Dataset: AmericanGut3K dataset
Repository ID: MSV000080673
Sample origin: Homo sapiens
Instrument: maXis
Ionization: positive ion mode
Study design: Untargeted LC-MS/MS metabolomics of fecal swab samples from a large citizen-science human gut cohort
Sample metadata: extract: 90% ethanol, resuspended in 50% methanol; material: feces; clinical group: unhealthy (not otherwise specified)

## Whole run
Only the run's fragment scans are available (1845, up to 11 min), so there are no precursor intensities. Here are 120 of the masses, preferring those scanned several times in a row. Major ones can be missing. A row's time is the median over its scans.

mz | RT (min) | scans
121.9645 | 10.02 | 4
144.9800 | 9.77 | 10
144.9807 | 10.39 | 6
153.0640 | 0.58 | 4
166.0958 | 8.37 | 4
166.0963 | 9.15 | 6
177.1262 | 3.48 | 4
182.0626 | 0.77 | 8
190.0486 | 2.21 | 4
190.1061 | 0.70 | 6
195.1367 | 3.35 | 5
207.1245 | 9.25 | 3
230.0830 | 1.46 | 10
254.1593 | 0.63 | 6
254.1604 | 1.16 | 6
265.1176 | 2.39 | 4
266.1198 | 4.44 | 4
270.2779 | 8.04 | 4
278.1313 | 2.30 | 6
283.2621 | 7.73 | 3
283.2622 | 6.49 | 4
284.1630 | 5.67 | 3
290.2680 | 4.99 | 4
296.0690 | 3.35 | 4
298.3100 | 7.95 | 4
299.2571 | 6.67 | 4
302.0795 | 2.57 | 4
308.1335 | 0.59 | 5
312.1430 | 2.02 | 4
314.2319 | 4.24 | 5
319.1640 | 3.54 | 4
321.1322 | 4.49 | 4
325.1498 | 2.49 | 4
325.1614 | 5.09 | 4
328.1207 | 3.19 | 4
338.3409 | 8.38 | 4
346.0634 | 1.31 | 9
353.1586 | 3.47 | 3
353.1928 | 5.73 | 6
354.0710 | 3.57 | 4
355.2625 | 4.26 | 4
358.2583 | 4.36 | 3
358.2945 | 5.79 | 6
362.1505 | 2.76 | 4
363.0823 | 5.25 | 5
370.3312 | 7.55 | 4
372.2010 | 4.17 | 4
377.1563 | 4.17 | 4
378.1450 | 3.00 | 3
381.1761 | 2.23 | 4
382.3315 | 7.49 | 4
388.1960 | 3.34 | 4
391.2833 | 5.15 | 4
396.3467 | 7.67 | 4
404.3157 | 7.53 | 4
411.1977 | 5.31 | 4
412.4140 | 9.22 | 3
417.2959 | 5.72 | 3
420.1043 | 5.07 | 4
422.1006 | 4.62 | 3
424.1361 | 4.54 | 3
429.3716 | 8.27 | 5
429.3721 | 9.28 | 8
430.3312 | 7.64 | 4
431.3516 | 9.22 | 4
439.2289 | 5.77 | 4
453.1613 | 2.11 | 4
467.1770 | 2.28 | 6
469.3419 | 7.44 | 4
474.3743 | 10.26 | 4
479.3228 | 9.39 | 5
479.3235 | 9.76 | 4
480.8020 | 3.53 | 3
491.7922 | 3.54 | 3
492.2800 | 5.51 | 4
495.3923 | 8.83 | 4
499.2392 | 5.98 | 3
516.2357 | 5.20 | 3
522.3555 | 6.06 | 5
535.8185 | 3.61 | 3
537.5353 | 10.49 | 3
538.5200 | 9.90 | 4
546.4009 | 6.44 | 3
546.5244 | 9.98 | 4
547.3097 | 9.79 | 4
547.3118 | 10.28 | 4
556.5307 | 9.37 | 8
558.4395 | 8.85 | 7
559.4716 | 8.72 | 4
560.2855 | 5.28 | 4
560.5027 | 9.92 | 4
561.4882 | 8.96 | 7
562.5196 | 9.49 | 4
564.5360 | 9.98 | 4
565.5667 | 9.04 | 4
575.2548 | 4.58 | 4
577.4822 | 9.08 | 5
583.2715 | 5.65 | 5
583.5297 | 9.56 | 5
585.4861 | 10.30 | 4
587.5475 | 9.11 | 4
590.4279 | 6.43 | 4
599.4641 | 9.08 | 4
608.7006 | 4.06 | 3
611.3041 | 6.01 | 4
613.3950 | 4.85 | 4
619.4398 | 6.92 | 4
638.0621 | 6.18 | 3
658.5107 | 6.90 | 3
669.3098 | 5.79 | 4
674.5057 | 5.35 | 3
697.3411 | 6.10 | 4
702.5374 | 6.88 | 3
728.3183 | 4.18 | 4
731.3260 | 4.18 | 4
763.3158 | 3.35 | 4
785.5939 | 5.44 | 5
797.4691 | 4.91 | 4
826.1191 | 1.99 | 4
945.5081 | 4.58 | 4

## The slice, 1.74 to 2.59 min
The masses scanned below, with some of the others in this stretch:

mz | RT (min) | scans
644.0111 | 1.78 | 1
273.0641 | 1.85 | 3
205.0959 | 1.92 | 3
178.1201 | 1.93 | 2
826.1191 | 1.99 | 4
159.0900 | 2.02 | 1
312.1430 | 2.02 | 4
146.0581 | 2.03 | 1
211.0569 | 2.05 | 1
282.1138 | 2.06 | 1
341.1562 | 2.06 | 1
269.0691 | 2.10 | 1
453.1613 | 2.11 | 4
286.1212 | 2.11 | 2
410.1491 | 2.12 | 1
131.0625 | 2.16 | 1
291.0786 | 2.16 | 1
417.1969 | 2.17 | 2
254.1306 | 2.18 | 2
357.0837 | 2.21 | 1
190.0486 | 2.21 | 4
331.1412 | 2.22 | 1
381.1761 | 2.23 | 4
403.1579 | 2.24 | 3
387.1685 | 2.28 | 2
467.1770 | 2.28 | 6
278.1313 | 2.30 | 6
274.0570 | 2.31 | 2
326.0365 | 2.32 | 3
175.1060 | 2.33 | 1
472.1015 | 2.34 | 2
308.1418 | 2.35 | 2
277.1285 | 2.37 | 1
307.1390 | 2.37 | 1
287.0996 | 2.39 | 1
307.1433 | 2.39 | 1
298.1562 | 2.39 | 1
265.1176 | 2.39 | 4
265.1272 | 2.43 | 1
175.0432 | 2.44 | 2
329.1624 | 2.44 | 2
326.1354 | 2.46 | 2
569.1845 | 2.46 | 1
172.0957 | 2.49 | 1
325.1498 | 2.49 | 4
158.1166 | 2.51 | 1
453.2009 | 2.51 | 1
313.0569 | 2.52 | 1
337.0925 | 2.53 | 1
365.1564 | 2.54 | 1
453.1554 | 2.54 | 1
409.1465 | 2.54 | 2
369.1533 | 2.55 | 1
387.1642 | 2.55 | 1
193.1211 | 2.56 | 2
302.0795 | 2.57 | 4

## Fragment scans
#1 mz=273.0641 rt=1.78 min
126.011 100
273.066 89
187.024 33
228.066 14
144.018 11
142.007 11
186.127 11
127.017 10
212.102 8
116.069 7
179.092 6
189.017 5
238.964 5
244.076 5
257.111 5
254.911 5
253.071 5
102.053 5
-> Fragments with one fitting formula: 116.069 C5H10NO2+. Tentative formulas, best first: C9H13N4O4S+, score 0.22.

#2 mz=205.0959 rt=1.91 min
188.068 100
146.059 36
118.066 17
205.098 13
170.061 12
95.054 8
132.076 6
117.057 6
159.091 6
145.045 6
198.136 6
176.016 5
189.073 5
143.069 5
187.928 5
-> Likely Tryptophan, NC(Cc1c[nH]c2ccccc12)C(=O)O (C11H12N2O2, [M+H]+). A better scan would help confirm this. Estimated probability 0.87.
Chance of each structure for C11H12N2O2 [M+H]+:
Tryptophan, NC(Cc1c[nH]c2ccccc12)C(=O)O, p=0.87
something else, p=0.13
Assigned peaks:
m/z 146.059 C9H8NO+ loss of C2H5NO
m/z 159.091 C10H11N2+ tryptophan immonium
m/z 188.068 C11H10NO2+ loss of NH3
m/z 205.098 precursor

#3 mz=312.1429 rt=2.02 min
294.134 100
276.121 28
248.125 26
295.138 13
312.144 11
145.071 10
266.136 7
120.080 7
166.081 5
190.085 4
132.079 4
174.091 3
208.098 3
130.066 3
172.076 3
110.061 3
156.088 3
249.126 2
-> C15H22NO6+; most likely C15H21NO6 as [M+H]+. No structure assigned. Estimated probability 0.97.
Chance of each structure for C15H21NO6 [M+H]+:
CC1OC(O)(CNC(Cc2ccccc2)C(=O)O)C(O)C1O (in silico), p=0.14
CC1OC(O)C(NC(Cc2ccccc2)C(=O)O)C(O)C1O (in silico), p=0.03
something else, p=0.83
Assigned peaks:
m/z 120.080 C8H10N+
m/z 132.079 C9H10N+
m/z 190.085 C11H12NO2+
m/z 248.125 C14H18NO3+ loss of CH2O2 + H2O
m/z 266.136 C14H20NO4+ loss of CH2O2
m/z 276.121 C15H18NO4+ loss of 2 H2O
m/z 294.134 C15H20NO5+ loss of H2O
m/z 312.144 precursor

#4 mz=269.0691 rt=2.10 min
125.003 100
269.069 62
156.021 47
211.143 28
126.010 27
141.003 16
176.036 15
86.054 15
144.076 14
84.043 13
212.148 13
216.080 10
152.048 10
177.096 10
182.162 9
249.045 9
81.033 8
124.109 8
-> Tentative formulas, best first: C10H13N4O3S+, score 0.28.

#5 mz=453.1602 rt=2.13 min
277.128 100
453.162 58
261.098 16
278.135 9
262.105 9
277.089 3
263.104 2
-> C19H25N4O9+; most likely C19H24N4O9 as [M+H]+. No structure assigned. Estimated probability 0.90. Class: Organooxygen compounds.
Assigned peaks:
m/z 262.105 C14H16NO4+
m/z 277.128 C13H17N4O3+
m/z 453.162 precursor

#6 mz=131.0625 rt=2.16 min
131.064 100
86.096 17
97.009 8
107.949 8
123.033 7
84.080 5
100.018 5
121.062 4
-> Fragments with one fitting formula: 84.080 C5H10N+. Often a marker: 84.080 (lysine or pipecolate immonium); isomers are possible.

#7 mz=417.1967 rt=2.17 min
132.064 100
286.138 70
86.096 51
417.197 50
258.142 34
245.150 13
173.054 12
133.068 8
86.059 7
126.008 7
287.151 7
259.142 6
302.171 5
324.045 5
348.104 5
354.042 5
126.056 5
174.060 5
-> C17H29N4O8+; most likely C17H28N4O8 as [M+H]+. No structure assigned. Estimated probability 0.95.
Chance of each structure for C17H28N4O8 [M+H]+:
CCC(C)C(NC(=O)C(CC(=O)O)NC(=O)CN)C(=O)N1CC(O)CC1C(=O)O (in silico), p=0.07
CC(C)CC(NC(=O)CNC(=O)C(N)CC(=O)O)C(=O)N1CC(O)CC1C(=O)O (in silico), p=0.07
CCC(C)C(NC(=O)CNC(=O)C(N)CC(=O)O)C(=O)N1CC(O)CC1C(=O)O (in silico), p=0.04
something else, p=0.82
Assigned peaks:
m/z 86.059 C4H8NO+
m/z 86.096 C5H12N+
m/z 126.056 C6H8NO2+
m/z 132.064 C5H10NO3+
m/z 173.054 C6H9N2O4+
m/z 258.142 C11H20N3O4+
m/z 259.142 C15H19N2O2+
m/z 286.138 C12H20N3O5+
m/z 287.151 C8H23N4O7+
m/z 417.197 precursor

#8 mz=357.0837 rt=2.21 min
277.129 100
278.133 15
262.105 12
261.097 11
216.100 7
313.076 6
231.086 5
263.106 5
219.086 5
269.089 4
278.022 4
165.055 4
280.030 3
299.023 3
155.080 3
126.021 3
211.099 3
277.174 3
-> Ion formula probably C19H14N2NaO4+. This ion alone may not settle the call. Much of the strong signal is not assigned to this ion.

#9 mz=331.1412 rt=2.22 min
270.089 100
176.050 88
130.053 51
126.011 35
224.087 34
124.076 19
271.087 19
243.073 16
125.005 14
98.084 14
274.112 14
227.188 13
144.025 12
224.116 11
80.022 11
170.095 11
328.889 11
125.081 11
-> Fragments with one fitting formula: 124.076 C7H10NO+, 80.022 C3H2N3+.

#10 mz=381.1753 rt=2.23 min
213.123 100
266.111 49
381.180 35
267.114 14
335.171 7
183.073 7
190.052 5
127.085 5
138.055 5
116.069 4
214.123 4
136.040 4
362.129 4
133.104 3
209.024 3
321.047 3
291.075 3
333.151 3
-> C17H25N4O6+; most likely C17H24N4O6 as [M+H]+. No structure assigned. Estimated probability 0.91.
Chance of each structure for C17H24N4O6 [M+H]+:
O=C1CCC(C(=O)NCC(=O)N2CCCC2C(=O)N2CCCC2C(=O)O)N1 (in silico), p=0.19
something else, p=0.81
Assigned peaks:
m/z 116.069 C5H10NO2+
m/z 127.085 C6H11N2O+
m/z 138.055 C7H8NO2+
m/z 213.123 C10H17N2O3+
m/z 266.111 C12H16N3O4+
m/z 335.171 C16H23N4O4+ loss of CH2O2

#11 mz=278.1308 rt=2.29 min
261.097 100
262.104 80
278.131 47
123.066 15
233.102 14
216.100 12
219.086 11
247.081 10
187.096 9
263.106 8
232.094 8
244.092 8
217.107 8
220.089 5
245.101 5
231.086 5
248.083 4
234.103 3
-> [M+H]+ of C13H16N4O3; a weak lead is 3-Desmethyltrimethoprim, COc1cc(Cc2cnc(N)nc2N)cc(O)c1OC or something close to it. What was isolated is the M+1 isotope of that ion. Estimated probability 0.55.

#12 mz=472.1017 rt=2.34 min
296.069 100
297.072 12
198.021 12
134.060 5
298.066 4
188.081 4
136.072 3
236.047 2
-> C18H22N3O10S+; most likely C18H21N3O10S as [M+H]+. No structure assigned. Estimated probability 0.92.
Chance of each structure for C18H21N3O10S [M+H]+:
CC(=O)Nc1ccc(S(=O)(=O)N(c2cc(C)on2)C2OC(C(=O)O)C(O)C(O)C2O)cc1 (in silico), p=0.18
CC(=O)Nc1ccc(S(=O)(=O)Nc2cc(CC3OC(C(=O)O)C(O)C(O)C3O)on2)cc1 (in silico), p=0.03
something else, p=0.79
Assigned peaks:
m/z 134.060 C8H8NO+
m/z 296.069 C12H14N3O4S+

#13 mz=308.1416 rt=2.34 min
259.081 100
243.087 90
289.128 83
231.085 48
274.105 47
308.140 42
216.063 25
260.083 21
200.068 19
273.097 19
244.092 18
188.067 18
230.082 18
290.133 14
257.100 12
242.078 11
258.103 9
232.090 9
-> C14H19N4O4+; most likely C14H18N4O4 as [M+H]+. No structure assigned. What was isolated is the M+1 isotope of that ion. Estimated probability 0.80.

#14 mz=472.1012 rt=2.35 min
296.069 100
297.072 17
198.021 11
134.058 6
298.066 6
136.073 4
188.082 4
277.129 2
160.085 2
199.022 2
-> C18H22N3O10S+; most likely C18H21N3O10S as [M+H]+. No structure assigned. Estimated probability 0.92.
Chance of each structure for C18H21N3O10S [M+H]+:
CC(=O)Nc1ccc(S(=O)(=O)N(c2cc(C)on2)C2OC(C(=O)O)C(O)C(O)C2O)cc1 (in silico), p=0.18
CC(=O)Nc1ccc(S(=O)(=O)Nc2cc(CC3OC(C(=O)O)C(O)C(O)C3O)on2)cc1 (in silico), p=0.03
something else, p=0.79
Assigned peaks:
m/z 134.058 C8H8NO+
m/z 136.073 C8H10NO+

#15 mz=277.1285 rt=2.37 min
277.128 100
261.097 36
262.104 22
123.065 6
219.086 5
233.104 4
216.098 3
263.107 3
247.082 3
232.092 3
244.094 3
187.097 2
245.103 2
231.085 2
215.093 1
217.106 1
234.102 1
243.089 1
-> Neutral formula C13H16N4O3 ([M+H]+); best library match 3-Desmethyltrimethoprim, SMILES COc1cc(Cc2cnc(N)nc2N)cc(O)c1OC. Alternative with the same formula: 4-Desmethyltrimethoprim (COc1cc(Cc2cnc(N)nc2N)cc(OC)c1O).
Assigned peaks:
m/z 123.065 C5H7N4+
m/z 187.097 C10H11N4+ loss of C3H6O3
m/z 219.086 C10H11N4O2+ loss of C3H6O
m/z 231.085 C11H11N4O2+ loss of C2H6O
m/z 245.103 C12H13N4O2+ loss of CH4O
m/z 247.082 C11H11N4O3+ loss of C2H6
m/z 261.097 C12H13N4O3+ loss of CH4
m/z 277.128 precursor

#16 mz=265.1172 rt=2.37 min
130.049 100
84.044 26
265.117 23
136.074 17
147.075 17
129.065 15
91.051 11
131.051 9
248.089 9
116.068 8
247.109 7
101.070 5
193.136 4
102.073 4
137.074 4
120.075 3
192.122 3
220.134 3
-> Phenylacetylglutamine, C13H16N2O4, [M+H]+, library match (level 2). SMILES NC(=O)CCC(NC(=O)Cc1ccccc1)C(=O)O.
Assigned peaks:
m/z 84.044 C4H6NO+
m/z 101.070 C4H9N2O+
m/z 129.065 C5H9N2O2+
m/z 130.049 C5H8NO3+ (piece *C(CCC(N)=O)C(=O)O)
m/z 136.074 C8H10NO+ (piece *NC(=O)Cc1ccccc1)
m/z 147.075 C5H11N2O3+ (piece *NC(CCC(N)=O)C(=O)O)
m/z 248.089 C13H14NO4+ loss of NH3
m/z 265.117 precursor

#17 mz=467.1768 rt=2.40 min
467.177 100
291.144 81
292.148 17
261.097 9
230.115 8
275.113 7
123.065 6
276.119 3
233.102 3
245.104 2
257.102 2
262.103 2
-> C20H27N4O9+; most likely C20H26N4O9 as [M+H]+. No structure assigned. Estimated probability 0.94.
Assigned peaks:
m/z 230.115 C14H16NO2+
m/z 291.144 C14H19N4O3+
m/z 467.177 precursor

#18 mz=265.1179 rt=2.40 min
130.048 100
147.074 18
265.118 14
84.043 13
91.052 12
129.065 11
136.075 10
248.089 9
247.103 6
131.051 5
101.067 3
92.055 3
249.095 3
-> Phenylacetylglutamine, C13H16N2O4, [M+H]+, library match (level 2). SMILES NC(=O)CCC(NC(=O)Cc1ccccc1)C(=O)O.
Assigned peaks:
m/z 84.043 C4H6NO+
m/z 91.052 C7H7+ benzyl/tropylium
m/z 129.065 C5H9N2O2+
m/z 130.048 C5H8NO3+ (piece *C(CCC(N)=O)C(=O)O)
m/z 136.075 C8H10NO+ (piece *NC(=O)Cc1ccccc1)
m/z 147.074 C5H11N2O3+ (piece *NC(CCC(N)=O)C(=O)O)
m/z 248.089 C13H14NO4+ loss of NH3
m/z 265.118 precursor

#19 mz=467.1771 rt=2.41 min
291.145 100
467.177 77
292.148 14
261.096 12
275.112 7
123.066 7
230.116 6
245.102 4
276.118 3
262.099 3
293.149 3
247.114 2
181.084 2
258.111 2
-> C20H27N4O9+; most likely C20H26N4O9 as [M+H]+. No structure assigned. Estimated probability 0.93. Class: Organooxygen compounds.
Assigned peaks:
m/z 230.116 C14H16NO2+
m/z 291.145 C14H19N4O3+
m/z 467.177 precursor

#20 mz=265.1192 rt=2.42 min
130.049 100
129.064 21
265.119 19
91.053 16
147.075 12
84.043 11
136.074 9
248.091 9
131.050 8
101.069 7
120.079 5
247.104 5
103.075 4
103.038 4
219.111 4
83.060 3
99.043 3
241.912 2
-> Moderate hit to Phenylacetylglutamine, NC(=O)CCC(NC(=O)Cc1ccccc1)C(=O)O; C13H16N2O4 as [M+H]+. The formula is firmer than the structure.
Assigned peaks:
m/z 83.060 C4H7N2+
m/z 84.043 C4H6NO+
m/z 91.053 C7H7+
m/z 101.069 C4H9N2O+
m/z 129.064 C5H9N2O2+
m/z 130.049 C5H8NO3+
m/z 136.074 C8H10NO+
m/z 147.075 C5H11N2O3+
m/z 219.111 C12H15N2O2+ loss of CH2O2
m/z 247.104 C13H15N2O3+ loss of H2O
m/z 248.091 C13H14NO4+ loss of NH3
m/z 265.119 precursor

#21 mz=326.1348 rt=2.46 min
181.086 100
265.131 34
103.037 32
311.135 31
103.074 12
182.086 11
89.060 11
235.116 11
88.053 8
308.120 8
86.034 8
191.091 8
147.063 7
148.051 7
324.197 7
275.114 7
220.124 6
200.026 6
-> [M+Na]+ of C17H21NO4; best candidate, uncertain: 4-methoxy-N-[(3,4,5-trimethoxyphenyl)methyl]aniline, COc1ccc(NCc2cc(OC)c(OC)c(OC)c2)cc1. Estimated probability 0.68.
Chance of each structure for C17H21NO4 [M+Na]+:
4-methoxy-N-[(3,4,5-trimethoxyphenyl)methyl]aniline, COc1ccc(NCc2cc(OC)c(OC)c(OC)c2)cc1, p=0.68
something else, p=0.32
Assigned peaks:
m/z 103.037 C4H7O3+
m/z 103.074 C5H11O2+
m/z 147.063 C6H11O4+
m/z 181.086 C10H13O3+

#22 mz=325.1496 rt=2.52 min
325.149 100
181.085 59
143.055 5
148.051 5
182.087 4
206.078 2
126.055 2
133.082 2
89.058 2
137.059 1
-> C14H21N4O5+; most likely C14H20N4O5 as [M+H]+. No structure assigned. Estimated probability 0.71.
Assigned peaks:
m/z 143.055 C4H7N4O2+
m/z 181.085 C10H13O3+
m/z 325.149 precursor

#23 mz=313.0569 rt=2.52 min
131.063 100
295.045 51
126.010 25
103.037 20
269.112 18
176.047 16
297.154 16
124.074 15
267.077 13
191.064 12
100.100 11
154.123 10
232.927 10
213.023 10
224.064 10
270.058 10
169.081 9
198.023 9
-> Neutral losses: H2O to 295.045. Fragments with one fitting formula: 103.037 C4H7O3+. Tentative formulas, best first: C9H14N4NaO5S+, score 0.09.

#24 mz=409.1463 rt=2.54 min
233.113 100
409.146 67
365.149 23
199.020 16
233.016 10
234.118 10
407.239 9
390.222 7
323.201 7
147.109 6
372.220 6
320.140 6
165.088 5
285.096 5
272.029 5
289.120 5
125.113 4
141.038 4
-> C18H26NaO9+; most likely C18H26O9 as [M+Na]+. No structure assigned. This ion alone may not settle the call. Estimated probability 0.90.
Assigned peaks:
m/z 141.038 C3H9O6+
m/z 199.020 C6H8NaO6+
m/z 233.113 C12H18NaO3+
m/z 285.096 C13H17O7+
m/z 409.146 precursor

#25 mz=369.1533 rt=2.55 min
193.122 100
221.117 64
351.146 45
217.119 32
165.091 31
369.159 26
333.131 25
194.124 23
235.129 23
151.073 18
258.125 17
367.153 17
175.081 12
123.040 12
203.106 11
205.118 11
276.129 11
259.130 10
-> Neutral losses: 2 H2O to 333.131. Tentative formulas, best first: C19H21N4O4+, score 0.56. Top candidate: [M+H]+ of C19H20N4O4. Under C19H21N4O4+: peaks explained: 351.146 C19H19N4O3+, 333.131 C19H17N4O2+, 259.130 C16H19O3+, 221.117 C13H17O3+, 203.106 C13H15O2+, 193.122 C12H17O2+, 175.081 C5H11N4O3+, 165.091 C10H13O2+, 151.073 C9H11O2+, 123.040 C2H7N2O4+.

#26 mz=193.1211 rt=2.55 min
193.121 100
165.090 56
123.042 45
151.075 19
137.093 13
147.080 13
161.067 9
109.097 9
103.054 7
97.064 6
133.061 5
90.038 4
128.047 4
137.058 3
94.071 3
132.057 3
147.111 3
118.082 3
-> Ion formula C12H17O2+; adduct and structure open. Estimated probability 0.99.
Assigned peaks:
m/z 97.064 C6H9O+ loss of C6H8O
m/z 103.054 C8H7+ loss of C4H10O2
m/z 123.042 C7H7O2+ loss of C5H10
m/z 137.058 C8H9O2+ loss of C4H8
m/z 147.080 C10H11O+ loss of C2H6O
m/z 151.075 C9H11O2+ loss of C3H6
m/z 165.090 C10H13O2+ loss of C2H4
m/z 193.121 precursor

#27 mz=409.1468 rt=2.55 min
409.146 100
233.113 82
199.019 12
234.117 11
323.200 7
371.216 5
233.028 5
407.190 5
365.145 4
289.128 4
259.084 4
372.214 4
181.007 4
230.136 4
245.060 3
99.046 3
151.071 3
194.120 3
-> C18H26NaO9+; most likely C18H26O9 as [M+Na]+. No structure assigned. This ion alone may not settle the call. Estimated probability 0.90.
Assigned peaks:
m/z 199.019 C6H8NaO6+
m/z 233.028 C8H9O8+
m/z 233.113 C12H18NaO3+
m/z 245.060 C8H14NaO7+
m/z 289.128 C13H21O7+
m/z 409.146 precursor

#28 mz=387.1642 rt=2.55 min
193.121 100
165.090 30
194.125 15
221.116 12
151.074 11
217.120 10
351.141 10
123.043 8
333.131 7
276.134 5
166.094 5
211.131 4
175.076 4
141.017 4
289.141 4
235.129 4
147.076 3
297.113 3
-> Comes out with scan 24, and the two masses fit one molecule, C18H26O9, as [M+Na]+ there and [M+H]+ here. The ion is then C18H27O9+.
Assigned peaks:
m/z 123.043 C7H7O2+
m/z 141.017 C6H5O4+
m/z 151.074 C9H11O2+
m/z 165.090 C10H13O2+
m/z 193.121 C12H17O2+
m/z 211.131 C12H19O3+
m/z 217.120 C14H17O2+
m/z 221.116 C13H17O3+
m/z 289.141 C17H21O4+
m/z 333.131 C18H21O6+ loss of 3 H2O
m/z 351.141 C18H23O7+ loss of 2 H2O

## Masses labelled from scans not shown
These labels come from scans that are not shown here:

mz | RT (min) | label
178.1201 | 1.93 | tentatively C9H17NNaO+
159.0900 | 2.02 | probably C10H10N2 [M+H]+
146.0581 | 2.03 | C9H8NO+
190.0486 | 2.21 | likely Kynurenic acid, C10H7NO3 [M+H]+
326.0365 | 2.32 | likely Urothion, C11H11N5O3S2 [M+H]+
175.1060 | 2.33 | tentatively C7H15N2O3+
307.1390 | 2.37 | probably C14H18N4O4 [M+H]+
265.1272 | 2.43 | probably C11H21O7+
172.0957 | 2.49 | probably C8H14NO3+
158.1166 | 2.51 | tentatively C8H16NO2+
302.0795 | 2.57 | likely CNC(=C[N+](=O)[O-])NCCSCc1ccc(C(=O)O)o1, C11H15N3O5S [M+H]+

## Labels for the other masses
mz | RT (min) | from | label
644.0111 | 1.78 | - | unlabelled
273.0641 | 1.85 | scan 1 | unlabelled
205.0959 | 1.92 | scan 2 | likely Tryptophan, C11H12N2O2 [M+H]+
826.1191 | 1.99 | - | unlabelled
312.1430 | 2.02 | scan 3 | probably C15H21NO6 [M+H]+
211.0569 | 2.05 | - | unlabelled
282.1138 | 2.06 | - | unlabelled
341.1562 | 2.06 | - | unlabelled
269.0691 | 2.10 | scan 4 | unlabelled
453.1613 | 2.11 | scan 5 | probably C19H24N4O9 [M+H]+
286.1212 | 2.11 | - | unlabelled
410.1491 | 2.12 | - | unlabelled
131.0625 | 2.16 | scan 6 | unlabelled
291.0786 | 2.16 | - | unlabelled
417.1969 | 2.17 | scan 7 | probably C17H28N4O8 [M+H]+
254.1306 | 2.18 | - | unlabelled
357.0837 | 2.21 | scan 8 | tentatively C19H14N2NaO4+ (the spectrum may be mixed)
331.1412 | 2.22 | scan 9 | unlabelled
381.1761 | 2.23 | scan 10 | probably C17H24N4O6 [M+H]+
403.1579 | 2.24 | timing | probably [M+Na]+ of the molecule that gives 381.1761 (C17H24N4O6)
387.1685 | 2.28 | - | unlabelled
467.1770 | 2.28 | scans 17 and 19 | probably C20H26N4O9 [M+H]+
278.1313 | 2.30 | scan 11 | perhaps an isotope peak of C13H17N4O3+
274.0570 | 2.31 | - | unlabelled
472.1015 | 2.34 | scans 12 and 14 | probably C18H21N3O10S [M+H]+
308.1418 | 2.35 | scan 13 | perhaps an isotope peak of C14H19N4O4+
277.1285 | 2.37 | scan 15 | putatively 3-Desmethyltrimethoprim or an isomer, C13H16N4O3 [M+H]+
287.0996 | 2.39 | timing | probably [M+Na]+ of the molecule that gives 265.1176 (putatively Phenylacetylglutamine)
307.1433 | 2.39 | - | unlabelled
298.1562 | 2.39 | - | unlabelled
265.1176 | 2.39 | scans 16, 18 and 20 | putatively Phenylacetylglutamine, C13H16N2O4 [M+H]+
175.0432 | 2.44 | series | likely a PEG-type polymer or detergent, one of a series 44.026 Da apart in neutral mass
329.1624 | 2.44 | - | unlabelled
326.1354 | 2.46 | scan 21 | tentatively 4-methoxy-N-[(3,4,5-trimethoxyphenyl)methyl]aniline, C17H21NO4 [M+Na]+
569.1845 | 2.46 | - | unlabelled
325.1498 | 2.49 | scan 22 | probably C14H20N4O5 [M+H]+
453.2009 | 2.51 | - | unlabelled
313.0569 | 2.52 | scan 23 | unlabelled
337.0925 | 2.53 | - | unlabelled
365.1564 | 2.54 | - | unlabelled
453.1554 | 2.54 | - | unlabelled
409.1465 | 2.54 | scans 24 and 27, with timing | probably [M+Na]+ of the molecule that gives 387.1642 (C18H26O9)
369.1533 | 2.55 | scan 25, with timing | probably [M+H-H2O]+ of the molecule that gives 387.1642 (C18H26O9)
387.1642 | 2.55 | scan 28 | probably C18H26O9 [M+H]+
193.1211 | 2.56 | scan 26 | C12H17O2+

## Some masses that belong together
- At 2.23 min, 2 masses probably come from one molecule, C17H24N4O6: 381.1761 [M+H]+ and 403.1579 [M+Na]+.
- At 2.39 min, 2 masses probably come from one molecule, putatively Phenylacetylglutamine (C13H16N2O4): 265.1176 [M+H]+ and 287.0996 [M+Na]+.
- At 2.55 min, 3 masses probably come from one molecule, C18H26O9: 387.1642 [M+H]+, 409.1465 [M+Na]+ and 369.1533 [M+H-H2O]+.